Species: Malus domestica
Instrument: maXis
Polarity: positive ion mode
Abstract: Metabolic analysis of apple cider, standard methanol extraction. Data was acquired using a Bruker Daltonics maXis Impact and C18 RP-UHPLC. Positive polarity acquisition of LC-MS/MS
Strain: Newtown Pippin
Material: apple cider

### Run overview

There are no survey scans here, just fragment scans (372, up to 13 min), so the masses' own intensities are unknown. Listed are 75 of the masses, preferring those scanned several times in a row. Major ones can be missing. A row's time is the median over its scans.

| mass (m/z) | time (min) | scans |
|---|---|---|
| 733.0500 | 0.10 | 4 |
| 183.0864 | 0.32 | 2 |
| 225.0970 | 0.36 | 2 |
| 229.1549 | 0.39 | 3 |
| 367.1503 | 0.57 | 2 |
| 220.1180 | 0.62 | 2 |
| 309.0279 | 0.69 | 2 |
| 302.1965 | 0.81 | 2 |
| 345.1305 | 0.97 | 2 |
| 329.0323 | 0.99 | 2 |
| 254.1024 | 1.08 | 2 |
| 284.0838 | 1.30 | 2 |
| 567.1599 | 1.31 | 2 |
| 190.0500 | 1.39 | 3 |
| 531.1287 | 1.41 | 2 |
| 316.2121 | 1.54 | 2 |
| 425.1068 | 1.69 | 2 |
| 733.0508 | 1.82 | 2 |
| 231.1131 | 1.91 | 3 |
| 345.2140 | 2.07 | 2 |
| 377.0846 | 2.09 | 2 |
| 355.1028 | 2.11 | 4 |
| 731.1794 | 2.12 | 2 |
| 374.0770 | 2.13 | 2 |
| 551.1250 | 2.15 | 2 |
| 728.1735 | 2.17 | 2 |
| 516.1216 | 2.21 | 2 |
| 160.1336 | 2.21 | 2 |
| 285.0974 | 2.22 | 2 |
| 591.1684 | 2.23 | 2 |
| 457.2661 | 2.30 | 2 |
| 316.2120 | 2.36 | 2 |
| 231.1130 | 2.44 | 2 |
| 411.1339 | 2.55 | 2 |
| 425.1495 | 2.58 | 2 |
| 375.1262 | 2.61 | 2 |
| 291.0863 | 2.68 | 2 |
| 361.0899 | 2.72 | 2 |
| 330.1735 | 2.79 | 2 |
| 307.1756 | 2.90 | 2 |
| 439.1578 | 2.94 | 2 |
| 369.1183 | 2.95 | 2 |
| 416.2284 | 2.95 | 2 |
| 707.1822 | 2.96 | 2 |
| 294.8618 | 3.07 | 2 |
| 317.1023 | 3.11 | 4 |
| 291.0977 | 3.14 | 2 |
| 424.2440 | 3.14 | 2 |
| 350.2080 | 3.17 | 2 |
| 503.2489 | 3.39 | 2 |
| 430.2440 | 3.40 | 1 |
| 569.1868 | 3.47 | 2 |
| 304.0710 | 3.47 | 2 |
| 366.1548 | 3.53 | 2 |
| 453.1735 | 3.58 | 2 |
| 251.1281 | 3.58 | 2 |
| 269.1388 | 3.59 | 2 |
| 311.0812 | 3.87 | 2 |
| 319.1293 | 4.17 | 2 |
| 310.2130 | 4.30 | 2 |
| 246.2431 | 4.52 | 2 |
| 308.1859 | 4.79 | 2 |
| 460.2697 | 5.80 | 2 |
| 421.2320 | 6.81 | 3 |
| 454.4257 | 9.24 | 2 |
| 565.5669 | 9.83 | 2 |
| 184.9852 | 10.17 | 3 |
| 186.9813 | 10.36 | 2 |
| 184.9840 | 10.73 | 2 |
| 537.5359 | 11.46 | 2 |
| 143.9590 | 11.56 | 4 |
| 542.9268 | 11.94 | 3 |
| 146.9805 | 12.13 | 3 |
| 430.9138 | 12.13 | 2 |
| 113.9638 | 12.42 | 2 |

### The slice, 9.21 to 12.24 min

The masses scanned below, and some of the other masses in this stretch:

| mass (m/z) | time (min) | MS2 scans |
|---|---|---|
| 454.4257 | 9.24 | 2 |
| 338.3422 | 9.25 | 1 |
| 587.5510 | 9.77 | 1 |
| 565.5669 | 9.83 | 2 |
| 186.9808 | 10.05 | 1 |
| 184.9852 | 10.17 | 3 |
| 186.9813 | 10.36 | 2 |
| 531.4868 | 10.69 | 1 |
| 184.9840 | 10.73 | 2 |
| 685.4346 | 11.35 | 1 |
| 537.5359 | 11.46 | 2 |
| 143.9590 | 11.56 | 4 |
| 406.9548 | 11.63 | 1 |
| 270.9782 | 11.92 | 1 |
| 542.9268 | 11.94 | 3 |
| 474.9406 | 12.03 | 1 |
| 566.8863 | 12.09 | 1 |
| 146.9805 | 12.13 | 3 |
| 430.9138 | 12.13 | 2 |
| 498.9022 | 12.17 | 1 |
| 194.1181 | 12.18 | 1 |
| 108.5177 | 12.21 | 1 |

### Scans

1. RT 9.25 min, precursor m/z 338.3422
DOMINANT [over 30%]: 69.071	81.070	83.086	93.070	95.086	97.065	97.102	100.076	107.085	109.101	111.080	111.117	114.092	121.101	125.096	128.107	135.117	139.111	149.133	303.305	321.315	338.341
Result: C22H44NO+; most likely C22H43NO as [M+H]+. No structure assigned. Likely class: Fatty Acyls.
Peaks: 338.341 C22H44NO+ (precursor) | 321.315 C22H41O+ (loss of NH3) | 303.305 C22H39+ (loss of H2O + NH3) | 149.133 C11H17+ | 139.111 C9H15O+ | 135.117 C10H15+ | 128.107 C7H14NO+ | 125.096 C8H13O+ | 121.101 C9H13+ | 114.092 C6H12NO+ | 111.117 C8H15+ | 111.080 C7H11O+ | 109.101 C8H13+ | 107.085 C8H11+ | 100.076 C5H10NO+ | 97.102 C7H13+ | 97.065 C6H9O+ | 95.086 C7H11+ | 93.070 C7H9+ | 83.086 C6H11+ | 81.070 C6H9+ | 69.071 C5H9+

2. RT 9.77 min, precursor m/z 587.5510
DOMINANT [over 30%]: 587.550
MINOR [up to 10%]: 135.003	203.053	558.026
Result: Ion formula C36H72N2NaO2+; adduct and structure open. This ion alone may not settle the call.

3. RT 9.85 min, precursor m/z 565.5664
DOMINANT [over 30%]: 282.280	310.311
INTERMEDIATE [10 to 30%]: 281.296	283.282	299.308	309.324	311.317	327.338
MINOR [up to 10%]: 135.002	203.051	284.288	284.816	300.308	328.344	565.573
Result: Likely N-[2-(hexadecanoylamino)ethyl]octadecanamide, CCCCCCCCCCCCCCCCCC(=O)NCCNC(=O)CCCCCCCCCCCCCCC or a close isomer (C36H72N2O2, [M+H]+).
Peaks: 565.573 C36H73N2O2+ (precursor) | 310.311 C20H40NO+ | 282.280 C18H36NO+ | 281.296 C18H37N2+

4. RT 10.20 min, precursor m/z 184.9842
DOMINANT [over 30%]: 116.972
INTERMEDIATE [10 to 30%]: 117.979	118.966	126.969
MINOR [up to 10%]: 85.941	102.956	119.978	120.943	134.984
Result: Likely inorganic or metal-containing ion.

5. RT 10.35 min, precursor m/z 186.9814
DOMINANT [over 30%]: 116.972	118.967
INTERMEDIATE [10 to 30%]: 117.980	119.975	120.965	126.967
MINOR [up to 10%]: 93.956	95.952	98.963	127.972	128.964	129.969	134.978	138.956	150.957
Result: Likely inorganic or metal-containing ion.

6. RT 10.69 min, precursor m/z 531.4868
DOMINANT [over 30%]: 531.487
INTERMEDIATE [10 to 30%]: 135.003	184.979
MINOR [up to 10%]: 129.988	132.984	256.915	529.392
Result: Ion formula C32H64N2NaO2+; adduct and structure open. This ion alone may not settle the call.

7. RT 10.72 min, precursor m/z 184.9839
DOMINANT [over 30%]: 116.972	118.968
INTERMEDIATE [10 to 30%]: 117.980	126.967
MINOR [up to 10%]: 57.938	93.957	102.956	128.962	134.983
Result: Likely inorganic or metal-containing ion.

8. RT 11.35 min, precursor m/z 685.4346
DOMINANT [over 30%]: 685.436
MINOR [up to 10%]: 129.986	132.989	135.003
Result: Tentative composition C42H63NaO4P+. This ion alone may not settle the call.

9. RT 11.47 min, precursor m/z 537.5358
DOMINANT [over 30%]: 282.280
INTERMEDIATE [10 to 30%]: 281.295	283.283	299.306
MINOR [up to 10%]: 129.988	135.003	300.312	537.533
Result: [M+H]+ of C34H68N2O2; a weak lead is N-[2-(hexadecanoylamino)ethyl]hexadecanamide, CCCCCCCCCCCCCCCC(=O)NCCNC(=O)CCCCCCCCCCCCCCC or something close to it. Likely class: Fatty Acyls. A better scan would help confirm this.
Peaks: 537.533 C34H69N2O2+ (precursor) | 299.306 C18H39N2O+ | 282.280 C18H36NO+ | 281.295 C18H37N2+

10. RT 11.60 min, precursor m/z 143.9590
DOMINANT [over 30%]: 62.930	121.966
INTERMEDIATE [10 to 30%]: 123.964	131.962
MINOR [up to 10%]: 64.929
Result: Likely inorganic or metal-containing ion.

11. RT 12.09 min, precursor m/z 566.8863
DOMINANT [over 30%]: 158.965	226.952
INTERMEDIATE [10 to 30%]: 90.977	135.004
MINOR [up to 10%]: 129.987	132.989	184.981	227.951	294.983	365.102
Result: Likely salt cluster ion.

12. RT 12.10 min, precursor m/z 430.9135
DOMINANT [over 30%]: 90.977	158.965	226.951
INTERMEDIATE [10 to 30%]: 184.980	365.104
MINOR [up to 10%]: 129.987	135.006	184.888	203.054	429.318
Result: Likely salt cluster ion.

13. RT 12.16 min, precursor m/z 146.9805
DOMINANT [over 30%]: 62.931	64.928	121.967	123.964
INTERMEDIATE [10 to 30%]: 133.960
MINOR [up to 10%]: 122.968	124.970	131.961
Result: Likely inorganic or metal-containing ion.

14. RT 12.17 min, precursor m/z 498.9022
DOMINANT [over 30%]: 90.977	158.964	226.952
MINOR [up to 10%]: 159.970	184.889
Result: Likely salt cluster ion.

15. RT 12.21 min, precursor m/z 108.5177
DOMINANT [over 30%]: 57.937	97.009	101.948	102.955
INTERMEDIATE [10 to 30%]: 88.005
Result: Likely inorganic or metal-containing ion.

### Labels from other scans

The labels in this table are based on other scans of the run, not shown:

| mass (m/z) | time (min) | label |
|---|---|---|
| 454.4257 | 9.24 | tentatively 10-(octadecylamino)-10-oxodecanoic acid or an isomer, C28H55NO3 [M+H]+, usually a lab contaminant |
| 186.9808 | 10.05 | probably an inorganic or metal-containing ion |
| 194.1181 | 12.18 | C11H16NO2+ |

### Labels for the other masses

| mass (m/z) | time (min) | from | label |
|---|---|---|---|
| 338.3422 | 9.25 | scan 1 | probably C22H43NO [M+H]+ |
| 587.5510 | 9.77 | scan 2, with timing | probably [M+Na]+ of the molecule that gives 565.5669 (likely N-[2-(hexadecanoylamino)ethyl]octadecanamide or an isomer), usually a lab contaminant |
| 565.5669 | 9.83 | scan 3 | likely N-[2-(hexadecanoylamino)ethyl]octadecanamide or an isomer, C36H72N2O2 [M+H]+, usually a lab contaminant |
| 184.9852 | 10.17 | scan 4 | probably an inorganic or metal-containing ion |
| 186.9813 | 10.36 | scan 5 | probably an inorganic or metal-containing ion |
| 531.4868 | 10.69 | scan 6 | probably C32H64N2NaO2+ |
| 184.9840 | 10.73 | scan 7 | probably an inorganic or metal-containing ion |
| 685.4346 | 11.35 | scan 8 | tentatively C42H63NaO4P+ |
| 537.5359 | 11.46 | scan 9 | tentatively N-[2-(hexadecanoylamino)ethyl]hexadecanamide or an isomer, C34H68N2O2 [M+H]+, usually a lab contaminant |
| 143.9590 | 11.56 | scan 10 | probably an inorganic or metal-containing ion |
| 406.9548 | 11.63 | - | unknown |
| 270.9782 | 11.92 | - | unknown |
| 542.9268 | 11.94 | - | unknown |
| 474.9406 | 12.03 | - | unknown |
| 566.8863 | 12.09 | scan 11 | probably a salt cluster ion |
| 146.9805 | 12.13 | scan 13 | probably an inorganic or metal-containing ion |
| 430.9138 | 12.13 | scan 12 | probably a salt cluster ion |
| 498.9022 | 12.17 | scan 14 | probably a salt cluster ion |
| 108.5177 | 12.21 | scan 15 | probably an inorganic or metal-containing ion |

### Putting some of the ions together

- At 9.83 min, 2 masses probably come from one molecule, likely N-[2-(hexadecanoylamino)ethyl]octadecanamide or an isomer (C36H72N2O2), usually a lab contaminant: 565.5669 [M+H]+ and 587.5510 [M+Na]+.